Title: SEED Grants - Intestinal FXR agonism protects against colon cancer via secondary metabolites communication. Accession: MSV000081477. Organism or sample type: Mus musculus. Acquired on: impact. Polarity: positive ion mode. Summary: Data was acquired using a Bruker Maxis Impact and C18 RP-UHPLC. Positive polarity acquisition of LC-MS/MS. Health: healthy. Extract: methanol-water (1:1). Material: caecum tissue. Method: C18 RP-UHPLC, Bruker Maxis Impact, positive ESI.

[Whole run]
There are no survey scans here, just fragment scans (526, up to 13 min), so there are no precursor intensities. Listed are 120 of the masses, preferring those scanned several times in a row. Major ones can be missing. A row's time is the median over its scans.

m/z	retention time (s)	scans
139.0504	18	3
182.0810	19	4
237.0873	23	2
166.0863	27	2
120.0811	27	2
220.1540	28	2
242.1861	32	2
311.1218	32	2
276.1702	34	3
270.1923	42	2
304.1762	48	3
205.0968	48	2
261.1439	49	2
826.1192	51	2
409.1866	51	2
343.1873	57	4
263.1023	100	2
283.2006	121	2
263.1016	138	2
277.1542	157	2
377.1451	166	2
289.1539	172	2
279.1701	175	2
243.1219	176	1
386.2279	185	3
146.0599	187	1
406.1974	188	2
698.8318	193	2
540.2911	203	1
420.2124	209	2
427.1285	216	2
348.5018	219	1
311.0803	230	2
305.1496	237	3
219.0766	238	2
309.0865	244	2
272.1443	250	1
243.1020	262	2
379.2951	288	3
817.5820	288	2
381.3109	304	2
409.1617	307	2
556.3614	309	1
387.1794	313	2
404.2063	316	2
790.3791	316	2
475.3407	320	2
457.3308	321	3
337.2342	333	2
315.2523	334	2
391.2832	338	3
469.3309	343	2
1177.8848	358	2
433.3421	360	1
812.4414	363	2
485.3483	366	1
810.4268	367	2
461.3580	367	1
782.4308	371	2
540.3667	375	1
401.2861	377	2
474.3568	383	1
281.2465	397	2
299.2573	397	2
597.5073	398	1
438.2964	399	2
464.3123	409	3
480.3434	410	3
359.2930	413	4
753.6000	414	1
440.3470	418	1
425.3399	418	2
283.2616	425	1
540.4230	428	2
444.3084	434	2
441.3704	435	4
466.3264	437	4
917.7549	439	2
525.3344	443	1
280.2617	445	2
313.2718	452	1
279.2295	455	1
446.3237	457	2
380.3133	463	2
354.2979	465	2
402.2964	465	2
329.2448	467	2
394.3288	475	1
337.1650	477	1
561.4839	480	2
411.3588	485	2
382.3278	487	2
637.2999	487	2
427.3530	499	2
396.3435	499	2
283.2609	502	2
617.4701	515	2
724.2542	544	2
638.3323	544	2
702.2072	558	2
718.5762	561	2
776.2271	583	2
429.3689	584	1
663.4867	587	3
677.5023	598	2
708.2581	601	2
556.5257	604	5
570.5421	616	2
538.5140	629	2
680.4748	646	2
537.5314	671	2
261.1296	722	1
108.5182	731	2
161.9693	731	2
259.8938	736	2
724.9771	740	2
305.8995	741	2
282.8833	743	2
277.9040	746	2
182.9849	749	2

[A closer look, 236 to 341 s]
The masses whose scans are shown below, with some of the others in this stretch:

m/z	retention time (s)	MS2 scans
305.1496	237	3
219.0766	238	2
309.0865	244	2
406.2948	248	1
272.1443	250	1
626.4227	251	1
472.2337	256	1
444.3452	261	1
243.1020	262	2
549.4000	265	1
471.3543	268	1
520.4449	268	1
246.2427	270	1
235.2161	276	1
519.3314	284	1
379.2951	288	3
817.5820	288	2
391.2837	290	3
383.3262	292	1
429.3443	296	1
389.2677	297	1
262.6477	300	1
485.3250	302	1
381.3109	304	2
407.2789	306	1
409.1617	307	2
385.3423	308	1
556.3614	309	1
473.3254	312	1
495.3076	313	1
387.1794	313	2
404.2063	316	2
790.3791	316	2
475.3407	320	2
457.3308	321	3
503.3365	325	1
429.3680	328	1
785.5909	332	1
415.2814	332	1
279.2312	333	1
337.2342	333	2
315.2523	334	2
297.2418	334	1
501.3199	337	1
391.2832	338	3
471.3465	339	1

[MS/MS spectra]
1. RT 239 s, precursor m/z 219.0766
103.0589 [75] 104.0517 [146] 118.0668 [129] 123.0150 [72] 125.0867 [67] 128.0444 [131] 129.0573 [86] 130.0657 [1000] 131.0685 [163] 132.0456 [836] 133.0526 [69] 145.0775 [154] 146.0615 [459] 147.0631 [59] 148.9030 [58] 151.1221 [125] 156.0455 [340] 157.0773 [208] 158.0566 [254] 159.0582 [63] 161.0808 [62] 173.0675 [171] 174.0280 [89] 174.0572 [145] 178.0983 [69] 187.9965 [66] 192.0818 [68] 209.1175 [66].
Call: C11H11N2O3+; most likely C11H10N2O3 as [M+H]+. No structure assigned. Confidence 0.88.
Assigned peaks:
- 157.0773 C10H9N2+
- 156.0455 C10H6NO+
- 146.0615 C9H8NO+
- 145.0775 C9H9N2+
- 132.0456 C8H6NO+
- 130.0657 C9H8N+

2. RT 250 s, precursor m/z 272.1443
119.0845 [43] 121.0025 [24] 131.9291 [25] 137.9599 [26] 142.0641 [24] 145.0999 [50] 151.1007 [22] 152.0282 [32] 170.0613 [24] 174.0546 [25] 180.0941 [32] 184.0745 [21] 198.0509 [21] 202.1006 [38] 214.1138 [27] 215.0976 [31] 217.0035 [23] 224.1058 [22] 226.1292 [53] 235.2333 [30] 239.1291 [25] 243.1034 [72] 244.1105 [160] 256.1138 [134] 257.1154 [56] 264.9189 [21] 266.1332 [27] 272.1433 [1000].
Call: Composition C20H18N+; not identified further. A better scan would help confirm this.

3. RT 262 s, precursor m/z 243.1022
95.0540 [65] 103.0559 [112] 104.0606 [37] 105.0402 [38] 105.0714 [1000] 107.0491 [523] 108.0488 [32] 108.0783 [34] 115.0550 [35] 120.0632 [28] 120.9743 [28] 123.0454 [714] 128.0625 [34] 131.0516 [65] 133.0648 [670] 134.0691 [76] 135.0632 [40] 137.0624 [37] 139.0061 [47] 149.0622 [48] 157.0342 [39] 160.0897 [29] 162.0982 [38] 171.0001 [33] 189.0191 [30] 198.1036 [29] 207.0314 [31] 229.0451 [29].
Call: Formula C15H14O3, ion [M+H]+. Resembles Equol (Oc1ccc(C2COc3cc(O)ccc3C2)cc1) but not peak for peak; possibly an isomer. (Isoflavonoids).
Assigned peaks:
- 133.0648 C9H9O+
- 123.0454 C7H7O2+
- 115.0550 C9H7+
- 107.0491 C7H7O+
- 105.0714 C8H9+

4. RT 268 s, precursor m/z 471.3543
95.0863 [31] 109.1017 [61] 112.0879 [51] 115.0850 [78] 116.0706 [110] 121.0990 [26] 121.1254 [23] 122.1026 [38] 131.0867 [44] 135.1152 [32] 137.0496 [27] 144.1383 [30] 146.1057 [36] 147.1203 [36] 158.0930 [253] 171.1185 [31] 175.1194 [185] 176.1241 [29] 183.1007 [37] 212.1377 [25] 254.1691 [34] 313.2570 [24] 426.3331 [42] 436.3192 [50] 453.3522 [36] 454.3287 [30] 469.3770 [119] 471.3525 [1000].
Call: Tentative composition C24H47N4O5+. A better scan would help confirm this. Confidence 0.74.
Assigned peaks:
- 471.3525 C24H47N4O5+ (precursor)
- 454.3287 C24H44N3O5+
- 436.3192 C24H42N3O4+
- 426.3331 C23H44N3O4+
- 313.2570 C16H33N4O2+
- 254.1691 C9H24N3O5+
- 212.1377 C10H18N3O2+
- 183.1007 C10H15O3+
- 175.1194 C6H15N4O2+
- 171.1185 C13H15+
- 158.0930 C6H12N3O2+
- 144.1383 C8H18NO+
- 135.1152 C10H15+
- 131.0867 C10H11+
- 116.0706 C5H10NO2+
- 115.0850 C5H11N2O+
- 112.0879 C5H10N3+
- 109.1017 C8H13+
- 95.0863 C7H11+

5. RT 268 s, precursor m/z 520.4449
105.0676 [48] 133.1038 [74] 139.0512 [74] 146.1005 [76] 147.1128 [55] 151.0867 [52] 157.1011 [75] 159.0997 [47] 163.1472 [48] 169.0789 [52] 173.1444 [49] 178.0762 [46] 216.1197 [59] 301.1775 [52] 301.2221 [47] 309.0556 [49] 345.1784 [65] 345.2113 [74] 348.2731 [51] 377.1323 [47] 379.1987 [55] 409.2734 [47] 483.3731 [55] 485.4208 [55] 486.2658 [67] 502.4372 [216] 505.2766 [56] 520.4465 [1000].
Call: Tentative composition C31H58N3O3+. A better scan would help confirm this.

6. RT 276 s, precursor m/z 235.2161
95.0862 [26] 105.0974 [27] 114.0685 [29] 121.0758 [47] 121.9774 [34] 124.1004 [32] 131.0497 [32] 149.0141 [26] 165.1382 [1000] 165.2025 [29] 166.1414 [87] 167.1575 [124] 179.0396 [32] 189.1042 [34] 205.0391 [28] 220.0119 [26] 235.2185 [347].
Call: Ranked ion formulas (unconfirmed): C15H27N2+ 0.31.

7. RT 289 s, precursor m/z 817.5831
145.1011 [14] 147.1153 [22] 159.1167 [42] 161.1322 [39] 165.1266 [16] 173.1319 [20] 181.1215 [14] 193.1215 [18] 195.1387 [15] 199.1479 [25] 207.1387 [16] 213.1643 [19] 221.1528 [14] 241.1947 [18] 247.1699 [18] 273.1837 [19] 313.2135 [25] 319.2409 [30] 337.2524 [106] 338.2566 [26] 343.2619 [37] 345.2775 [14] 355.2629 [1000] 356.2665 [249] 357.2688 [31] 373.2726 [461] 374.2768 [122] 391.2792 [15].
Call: Composition C48H81O10+; not identified further. Confidence 1.00. Likely class: Steroids and steroid derivatives.
Assigned peaks:
- 373.2726 C24H37O3+
- 355.2629 C24H35O2+
- 337.2524 C24H33O+
- 159.1167 C12H15+

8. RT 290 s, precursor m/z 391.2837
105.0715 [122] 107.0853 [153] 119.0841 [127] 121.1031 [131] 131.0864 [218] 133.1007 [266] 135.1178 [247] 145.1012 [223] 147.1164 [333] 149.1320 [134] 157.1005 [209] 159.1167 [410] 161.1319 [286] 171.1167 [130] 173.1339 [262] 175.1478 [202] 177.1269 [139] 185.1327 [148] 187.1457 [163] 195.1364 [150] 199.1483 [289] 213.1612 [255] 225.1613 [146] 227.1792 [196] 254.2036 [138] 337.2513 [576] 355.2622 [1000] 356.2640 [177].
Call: C24H39O4+; most likely C24H38O4 as [M+H]+. No structure assigned. Confidence 0.80. Likely class: Steroids and steroid derivatives.
Assigned peaks:
- 355.2622 C24H35O2+
- 337.2513 C24H33O+
- 227.1792 C17H23+
- 199.1483 C15H19+
- 195.1364 C12H19O2+
- 185.1327 C14H17+
- 177.1269 C12H17O+
- 175.1478 C13H19+
- 173.1339 C13H17+
- 171.1167 C13H15+
- 161.1319 C12H17+
- 159.1167 C12H15+
- 157.1005 C12H13+
- 149.1320 C11H17+
- 147.1164 C11H15+
- 145.1012 C11H13+
- 135.1178 C10H15+
- 133.1007 C10H13+
- 131.0864 C10H11+
- 119.0841 C9H11+
- 107.0853 C8H11+
- 105.0715 C8H9+
Possible structures (probability):
- CC(CCC(=O)O)C1CCC2C3CC(=O)C4CC(O)CCC4(C)C3CCC12C as [M+H]+ 16%
- 3beta,7beta-Dihydroxychol-5-en-24-oic Acid, CC(CCC(=O)O)C1CCC2C3C(O)C=C4CC(O)CCC4(C)C3CCC12C as [M+H]+ 6%
- Muricholic acid, CC(CCC(=O)O)C1CCC2C3C(O)C(O)C4CC(O)CCC4(C)C3CCC12C as [M+H-H2O]+ 4%
- 12alpha-hydroxy-3-oxo-5beta-cholan-24-oate, CC(CCC(=O)O)C1CCC2C3CCC4CC(=O)CCC4(C)C3CC(O)C12C as [M+H]+ 4%
- none of these 70%

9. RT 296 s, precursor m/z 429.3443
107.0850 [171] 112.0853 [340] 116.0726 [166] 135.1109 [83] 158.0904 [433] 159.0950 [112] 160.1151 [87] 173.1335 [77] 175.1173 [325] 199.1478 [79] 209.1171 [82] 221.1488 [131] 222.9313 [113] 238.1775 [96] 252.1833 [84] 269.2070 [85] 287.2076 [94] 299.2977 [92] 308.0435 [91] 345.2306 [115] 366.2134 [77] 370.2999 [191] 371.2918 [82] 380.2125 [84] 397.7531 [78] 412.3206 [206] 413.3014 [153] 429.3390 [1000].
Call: Neutral losses: NH3 to 412.3206. Low-mass fragments fit 135.1109 C5H15N2O2+.

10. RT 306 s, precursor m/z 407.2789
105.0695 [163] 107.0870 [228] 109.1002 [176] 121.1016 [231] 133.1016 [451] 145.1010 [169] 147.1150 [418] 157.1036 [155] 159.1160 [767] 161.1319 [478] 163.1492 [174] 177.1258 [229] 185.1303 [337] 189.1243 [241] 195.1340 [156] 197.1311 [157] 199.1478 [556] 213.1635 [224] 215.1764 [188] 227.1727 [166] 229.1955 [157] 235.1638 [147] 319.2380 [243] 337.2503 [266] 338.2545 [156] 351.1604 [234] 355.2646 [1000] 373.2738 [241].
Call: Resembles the [M+H-H2O]+ spectrum of Muricholic acid (CC(CCC(=O)O)C1CCC2C3C(O)C(O)C4CC(O)CCC4(C)C3CCC12C, m/z 391.2843); the precursor differs by +O. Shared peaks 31, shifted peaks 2. That gives C24H39O5+. The link is tentative.
Assigned peaks:
- 213.1635 C16H21+
- 199.1478 C15H19+
- 197.1311 C15H17+
- 185.1303 C14H17+
- 177.1258 C12H17O+
- 161.1319 C12H17+
- 159.1160 C12H15+
- 147.1150 C11H15+
- 145.1010 C11H13+
- 133.1016 C10H13+
- 121.1016 C9H13+
- 109.1002 C8H13+
- 107.0870 C8H11+
- 105.0695 C8H9+

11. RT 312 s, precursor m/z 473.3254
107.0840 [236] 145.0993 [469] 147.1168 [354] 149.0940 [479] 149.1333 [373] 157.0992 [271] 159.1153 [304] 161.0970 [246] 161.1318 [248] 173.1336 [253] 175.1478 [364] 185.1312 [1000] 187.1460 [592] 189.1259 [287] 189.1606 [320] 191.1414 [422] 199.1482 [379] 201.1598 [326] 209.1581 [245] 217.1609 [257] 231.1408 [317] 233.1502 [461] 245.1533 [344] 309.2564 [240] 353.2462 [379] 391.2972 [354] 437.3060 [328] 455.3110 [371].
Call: Composition C29H45O5+; not identified further. Confidence 0.95.
Assigned peaks:
- 455.3110 C29H43O4+
- 437.3060 C29H41O3+
- 391.2972 C28H39O+
- 353.2462 C24H33O2+
- 309.2564 C23H33+
- 245.1533 C16H21O2+
- 199.1482 C15H19+
- 191.1414 C13H19O+
- 189.1259 C13H17O+
- 187.1460 C14H19+
- 185.1312 C14H17+
- 175.1478 C13H19+
- 173.1336 C13H17+
- 161.1318 C12H17+
- 161.0970 C11H13O+
- 159.1153 C12H15+
- 149.1333 C11H17+
- 147.1168 C11H15+
- 107.0840 C8H11+
Possible structures for C29H44O5 [M+H]+ (probability):
- CC1C(=O)C(O)CC2(C)C1CCC1(C)C2CC=C2C3C(C(=O)O)(CCC(C)C3(C)O)CCC21C 5%
- CC1CCC2(C(=O)O)CCC3(C)C(=CCC4C5(C)C(O)C(=O)C(C)(C)C5CCC43C)C2C1(C)O 4%
- CC1C(=O)C(O)CC2(C)C1CCC1(C)C2CC=C2C3C(O)C(C)(C)CCC3(C(=O)O)CCC21C 3%
- none of these 88%

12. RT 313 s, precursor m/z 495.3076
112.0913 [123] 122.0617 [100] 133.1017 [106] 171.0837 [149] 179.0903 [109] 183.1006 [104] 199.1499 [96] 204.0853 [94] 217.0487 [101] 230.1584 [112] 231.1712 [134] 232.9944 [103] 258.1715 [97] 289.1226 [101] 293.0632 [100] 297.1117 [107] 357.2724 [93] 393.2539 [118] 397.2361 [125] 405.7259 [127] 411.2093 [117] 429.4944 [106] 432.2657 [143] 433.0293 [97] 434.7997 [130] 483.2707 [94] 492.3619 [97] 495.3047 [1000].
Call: Composition C29H44NaO5+; not identified further. Another ion of the same compound would help confirm this.

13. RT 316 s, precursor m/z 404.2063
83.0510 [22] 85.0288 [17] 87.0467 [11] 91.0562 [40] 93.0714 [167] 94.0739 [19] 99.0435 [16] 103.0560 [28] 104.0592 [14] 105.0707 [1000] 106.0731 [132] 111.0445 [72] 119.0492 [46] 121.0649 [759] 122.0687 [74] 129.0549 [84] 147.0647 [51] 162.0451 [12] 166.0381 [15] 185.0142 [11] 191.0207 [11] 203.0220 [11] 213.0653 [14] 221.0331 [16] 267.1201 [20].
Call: C22H30NO6+; most likely C22H26O6 as [M+NH4]+. No structure assigned. Confidence 0.95.
Assigned peaks:
- 147.0647 C6H11O4+
- 129.0549 C6H9O3+
- 121.0649 C8H9O+
- 119.0492 C8H7O+
- 111.0445 C6H7O2+
- 105.0707 C8H9+
- 93.0714 C7H9+
Possible structures for C22H26O6 [M+NH4]+ (probability):
- Cc1ccc(C2OC3COC(c4ccc(C)cc4)OC3C(C(O)CO)O2)cc1 47%
- Cc1ccc(C2OCC(C(O)C(O)C3COC(c4ccc(C)cc4)O3)O2)cc1 9%
- Cc1ccccc1C1OC2COC(c3ccccc3C)OC2C(C(O)CO)O1 4%
- Cc1ccc(C2OCC(C3OC(c4ccc(C)cc4)OC3C(O)CO)O2)cc1 3%
- none of these 37%

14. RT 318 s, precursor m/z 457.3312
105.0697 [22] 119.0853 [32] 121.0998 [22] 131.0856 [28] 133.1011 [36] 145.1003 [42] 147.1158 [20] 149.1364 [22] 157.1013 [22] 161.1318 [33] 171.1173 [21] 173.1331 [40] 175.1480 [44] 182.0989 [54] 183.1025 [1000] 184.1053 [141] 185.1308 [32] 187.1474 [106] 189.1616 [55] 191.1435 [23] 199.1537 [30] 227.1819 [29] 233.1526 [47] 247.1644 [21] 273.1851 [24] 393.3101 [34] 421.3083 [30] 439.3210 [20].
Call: Composition C29H45O4+; not identified further. Confidence 0.93.
Assigned peaks:
- 233.1526 C15H21O2+
- 189.1616 C14H21+
- 187.1474 C14H19+
- 183.1025 C10H15O3+
- 175.1480 C13H19+
- 173.1331 C13H17+
- 145.1003 C11H13+
Possible structures for C29H44O4 [M+H]+ (probability):
- 30-Norhederagenin, C=C1CCC2(C(=O)O)CCC3(C)C(=CCC4C5(C)CCC(O)C(C)(CO)C5CCC43C)C2C1 18%
- none of these 82%

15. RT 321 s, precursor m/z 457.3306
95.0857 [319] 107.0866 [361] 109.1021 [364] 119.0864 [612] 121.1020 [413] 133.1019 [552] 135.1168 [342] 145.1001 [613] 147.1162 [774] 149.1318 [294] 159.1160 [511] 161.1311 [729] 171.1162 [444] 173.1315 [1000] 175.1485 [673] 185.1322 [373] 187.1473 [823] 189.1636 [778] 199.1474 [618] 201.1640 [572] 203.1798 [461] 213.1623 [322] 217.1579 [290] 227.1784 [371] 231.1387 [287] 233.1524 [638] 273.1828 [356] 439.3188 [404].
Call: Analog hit: Bridgesigenin A | CC1(CO)CC2C3=CCC4C5(C)CCC(O)C(C)(C)C5CCC4(C)C3(C)C3CC2(CC1O)C(=O)O3 | [M+H]+ | delta -30.0106 | -CH2O. 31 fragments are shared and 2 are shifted. That gives C29H44O4 ([M+H]+). Treat the relationship as a lead only.
Assigned peaks:
- 233.1524 C15H21O2+
- 227.1784 C17H23+
- 217.1579 C15H21O+
- 213.1623 C16H21+
- 203.1798 C15H23+
- 201.1640 C15H21+
- 199.1474 C15H19+
- 189.1636 C14H21+
- 187.1473 C14H19+
- 185.1322 C14H17+
- 175.1485 C13H19+
- 173.1315 C13H17+
- 171.1162 C13H15+
- 161.1311 C12H17+
- 159.1160 C12H15+
- 149.1318 C11H17+
- 147.1162 C11H15+
- 145.1001 C11H13+
- 135.1168 C10H15+
- 133.1019 C10H13+
- 121.1020 C9H13+
- 119.0864 C9H11+
- 109.1021 C8H13+
- 107.0866 C8H11+

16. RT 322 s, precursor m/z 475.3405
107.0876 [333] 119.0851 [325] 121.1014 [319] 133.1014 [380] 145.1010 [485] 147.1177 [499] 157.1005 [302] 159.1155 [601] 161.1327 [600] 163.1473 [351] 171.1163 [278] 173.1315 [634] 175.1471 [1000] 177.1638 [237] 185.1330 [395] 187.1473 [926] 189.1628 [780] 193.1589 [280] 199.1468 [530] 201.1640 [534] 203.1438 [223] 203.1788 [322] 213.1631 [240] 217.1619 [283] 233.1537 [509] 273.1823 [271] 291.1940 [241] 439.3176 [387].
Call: C29H47O5+; most likely C29H46O5 as [M+H]+. No structure assigned. Confidence 0.92. Likely class: Prenol lipids.
Assigned peaks:
- 439.3176 C29H43O3+
- 291.1940 C18H27O3+
- 273.1823 C18H25O2+
- 233.1537 C15H21O2+
- 213.1631 C16H21+
- 203.1788 C15H23+
- 203.1438 C14H19O+
- 201.1640 C15H21+
- 199.1468 C15H19+
- 193.1589 C13H21O+
- 189.1628 C14H21+
- 187.1473 C14H19+
- 185.1330 C14H17+
- 177.1638 C13H21+
- 175.1471 C13H19+
- 173.1315 C13H17+
- 171.1163 C13H15+
- 163.1473 C12H19+
- 161.1327 C12H17+
- 159.1155 C12H15+
- 157.1005 C12H13+
- 147.1177 C11H15+
- 145.1010 C11H13+
- 133.1014 C10H13+
- 121.1014 C9H13+
- 119.0851 C9H11+

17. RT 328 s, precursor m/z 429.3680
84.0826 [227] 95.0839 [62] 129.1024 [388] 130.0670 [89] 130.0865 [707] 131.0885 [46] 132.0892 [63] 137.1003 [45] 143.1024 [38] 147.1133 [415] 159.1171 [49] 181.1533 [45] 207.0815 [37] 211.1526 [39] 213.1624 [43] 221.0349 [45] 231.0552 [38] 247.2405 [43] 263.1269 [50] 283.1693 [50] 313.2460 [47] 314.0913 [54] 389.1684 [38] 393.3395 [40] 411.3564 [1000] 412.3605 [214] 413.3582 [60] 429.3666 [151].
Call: C24H49N2O4+; most likely C24H48N2O4 as [M+H]+. No structure assigned. Confidence 0.95. Likely class: Carboxylic acids and derivatives.
Assigned peaks:
- 429.3666 C24H49N2O4+ (precursor)
- 411.3564 C24H47N2O3+
- 313.2460 C17H33N2O3+
- 213.1624 C16H21+
- 159.1171 C12H15+
- 147.1133 C6H15N2O2+
- 130.0865 C6H12NO2+
- 129.1024 C6H13N2O+
- 95.0839 C7H11+
Possible structures for C24H48N2O4 [M+H]+ (probability):
- 6-amino-2-(12-hydroxyoctadecanoylamino)hexanoic acid, CCCCCCC(O)CCCCCCCCCCC(=O)NC(CCCCN)C(=O)O 18%
- CCCCCCCCCCCCCCCC(O)CC(=O)NC(CCCCN)C(=O)O (in silico) 16%
- none of these 66%

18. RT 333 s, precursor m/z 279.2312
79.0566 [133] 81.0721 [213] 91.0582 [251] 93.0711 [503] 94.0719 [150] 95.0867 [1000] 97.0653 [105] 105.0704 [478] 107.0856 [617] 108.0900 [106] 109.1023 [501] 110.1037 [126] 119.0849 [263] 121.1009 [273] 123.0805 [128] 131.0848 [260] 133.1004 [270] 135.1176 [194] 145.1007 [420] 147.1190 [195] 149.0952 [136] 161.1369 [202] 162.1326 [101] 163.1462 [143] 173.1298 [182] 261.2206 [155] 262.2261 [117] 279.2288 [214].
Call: Composition C18H31O2+; not identified further. Confidence 1.00. Likely class: Fatty Acyls.
Assigned peaks:
- 279.2288 C18H31O2+ (precursor)
- 261.2206 C18H29O+
- 163.1462 C12H19+
- 149.0952 C10H13O+
- 145.1007 C11H13+
- 135.1176 C10H15+
- 133.1004 C10H13+
- 131.0848 C10H11+
- 123.0805 C8H11O+
- 121.1009 C9H13+
- 119.0849 C9H11+
- 109.1023 C8H13+
- 107.0856 C8H11+
- 105.0704 C8H9+
- 97.0653 C6H9O+
- 95.0867 C7H11+
- 93.0711 C7H9+

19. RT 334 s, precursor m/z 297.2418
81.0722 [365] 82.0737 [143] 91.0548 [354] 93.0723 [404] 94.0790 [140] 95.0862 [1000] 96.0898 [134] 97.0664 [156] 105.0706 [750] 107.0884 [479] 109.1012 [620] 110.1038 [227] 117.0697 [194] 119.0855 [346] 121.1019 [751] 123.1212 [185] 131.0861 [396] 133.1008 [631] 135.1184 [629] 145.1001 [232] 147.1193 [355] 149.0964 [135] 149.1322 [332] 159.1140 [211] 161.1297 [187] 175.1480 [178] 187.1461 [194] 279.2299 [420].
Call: Composition C18H33O3+; not identified further. Confidence 1.00.
Assigned peaks:
- 279.2299 C18H31O2+
- 149.1322 C11H17+
- 149.0964 C10H13O+
- 145.1001 C11H13+
- 135.1184 C10H15+
- 133.1008 C10H13+
- 131.0861 C10H11+
- 121.1019 C9H13+
- 119.0855 C9H11+
- 117.0697 C9H9+
- 109.1012 C8H13+
- 105.0706 C8H9+
- 97.0664 C6H9O+
- 95.0862 C7H11+
- 91.0548 C7H7+

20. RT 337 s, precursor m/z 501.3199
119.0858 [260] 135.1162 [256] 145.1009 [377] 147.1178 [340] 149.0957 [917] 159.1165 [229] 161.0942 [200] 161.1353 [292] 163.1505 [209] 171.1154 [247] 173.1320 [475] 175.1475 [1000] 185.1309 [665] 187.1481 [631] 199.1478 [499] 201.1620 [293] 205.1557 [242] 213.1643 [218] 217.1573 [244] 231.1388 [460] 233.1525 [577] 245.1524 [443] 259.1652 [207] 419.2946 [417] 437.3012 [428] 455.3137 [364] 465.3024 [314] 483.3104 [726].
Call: Composition C30H45O6+; not identified further. Confidence 1.00.
Assigned peaks:
- 483.3104 C30H43O5+
- 465.3024 C30H41O4+
- 455.3137 C29H43O4+
- 437.3012 C29H41O3+
- 419.2946 C29H39O2+
- 245.1524 C16H21O2+
- 233.1525 C15H21O2+
- 231.1388 C15H19O2+
- 217.1573 C15H21O+
- 213.1643 C16H21+
- 201.1620 C15H21+
- 199.1478 C15H19+
- 187.1481 C14H19+
- 185.1309 C14H17+
- 175.1475 C13H19+
- 173.1320 C13H17+
- 171.1154 C13H15+
- 161.0942 C11H13O+
- 159.1165 C12H15+
- 149.0957 C10H13O+
- 147.1178 C11H15+
- 145.1009 C11H13+
- 135.1162 C10H15+
- 119.0858 C9H11+

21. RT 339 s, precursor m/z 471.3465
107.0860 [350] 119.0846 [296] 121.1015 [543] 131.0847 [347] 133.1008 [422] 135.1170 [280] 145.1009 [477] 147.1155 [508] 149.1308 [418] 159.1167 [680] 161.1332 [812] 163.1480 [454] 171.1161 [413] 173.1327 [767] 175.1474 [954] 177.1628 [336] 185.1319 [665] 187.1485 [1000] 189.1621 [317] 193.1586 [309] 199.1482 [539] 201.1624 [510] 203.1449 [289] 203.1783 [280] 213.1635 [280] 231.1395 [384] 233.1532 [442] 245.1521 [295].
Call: C30H47O4+; most likely C30H46O4 as [M+H]+. No structure assigned. Confidence 0.93. Likely class: Prenol lipids.
Assigned peaks:
- 245.1521 C16H21O2+
- 233.1532 C15H21O2+
- 231.1395 C15H19O2+
- 213.1635 C16H21+
- 203.1783 C15H23+
- 203.1449 C14H19O+
- 201.1624 C15H21+
- 199.1482 C15H19+
- 193.1586 C13H21O+
- 189.1621 C14H21+
- 187.1485 C14H19+
- 185.1319 C14H17+
- 177.1628 C13H21+
- 175.1474 C13H19+
- 173.1327 C13H17+
- 171.1161 C13H15+
- 163.1480 C12H19+
- 161.1332 C12H17+
- 159.1167 C12H15+
- 149.1308 C11H17+
- 147.1155 C11H15+
- 145.1009 C11H13+
- 135.1170 C10H15+
- 133.1008 C10H13+
- 131.0847 C10H11+
- 121.1015 C9H13+
- 119.0846 C9H11+
- 107.0860 C8H11+

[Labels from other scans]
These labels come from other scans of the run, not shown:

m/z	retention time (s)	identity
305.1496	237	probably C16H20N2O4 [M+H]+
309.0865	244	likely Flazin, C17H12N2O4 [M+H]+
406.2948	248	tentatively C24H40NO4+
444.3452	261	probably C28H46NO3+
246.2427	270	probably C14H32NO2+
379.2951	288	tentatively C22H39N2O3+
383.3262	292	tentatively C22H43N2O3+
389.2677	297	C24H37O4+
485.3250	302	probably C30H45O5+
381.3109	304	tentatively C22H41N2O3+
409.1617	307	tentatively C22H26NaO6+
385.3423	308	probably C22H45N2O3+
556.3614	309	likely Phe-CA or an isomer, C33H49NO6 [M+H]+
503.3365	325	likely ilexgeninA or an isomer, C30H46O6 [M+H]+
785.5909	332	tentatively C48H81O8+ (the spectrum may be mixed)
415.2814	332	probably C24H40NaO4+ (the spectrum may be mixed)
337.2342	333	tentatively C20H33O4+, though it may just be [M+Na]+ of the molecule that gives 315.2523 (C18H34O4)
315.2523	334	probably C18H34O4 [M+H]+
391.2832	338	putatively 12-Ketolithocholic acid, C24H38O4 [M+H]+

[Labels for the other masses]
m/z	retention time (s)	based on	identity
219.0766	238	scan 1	probably C11H10N2O3 [M+H]+
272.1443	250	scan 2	probably C20H18N+
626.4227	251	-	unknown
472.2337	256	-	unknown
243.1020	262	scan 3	tentatively Equol or an isomer, C15H14O3 [M+H]+
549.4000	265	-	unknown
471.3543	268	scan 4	tentatively C24H47N4O5+
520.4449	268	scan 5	tentatively C31H58N3O3+
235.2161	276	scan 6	unknown
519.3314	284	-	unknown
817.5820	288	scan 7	C48H81O10+
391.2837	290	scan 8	probably C24H38O4 [M+H]+
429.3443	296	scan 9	unknown
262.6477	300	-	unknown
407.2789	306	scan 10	C24H39O5+
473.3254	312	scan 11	C29H45O5+
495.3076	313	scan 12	probably C29H44NaO5+
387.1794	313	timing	probably [M+H]+ of the molecule that gives 404.2063 (C22H26O6)
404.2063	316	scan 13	probably C22H26O6 [M+NH4]+
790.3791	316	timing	probably [2M+NH4]+ of the molecule that gives 404.2063 (C22H26O6)
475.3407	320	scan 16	probably C29H46O5 [M+H]+
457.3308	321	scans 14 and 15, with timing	probably [M+H-H2O]+ of the molecule that gives 475.3407 (C29H46O5)
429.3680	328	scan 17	probably C24H48N2O4 [M+H]+
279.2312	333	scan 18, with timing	probably [M+H-2H2O]+ of the molecule that gives 315.2523 (C18H34O4)
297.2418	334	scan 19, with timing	probably [M+H-H2O]+ of the molecule that gives 315.2523 (C18H34O4)
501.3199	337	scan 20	C30H45O6+
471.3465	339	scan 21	probably C30H46O4 [M+H]+

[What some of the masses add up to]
- At 316 s, 3 masses probably come from one molecule, C22H26O6: 404.2063 [M+NH4]+, 387.1794 [M+H]+ and 790.3791 [2M+NH4]+.
- At 320 s, 2 masses probably come from one molecule, C29H46O5: 475.3407 [M+H]+ and 457.3308 [M+H-H2O]+.
- At 334 s, 3 masses probably come from one molecule, C18H34O4: 315.2523 [M+H]+, 297.2418 [M+H-H2O]+ and 279.2312 [M+H-2H2O]+.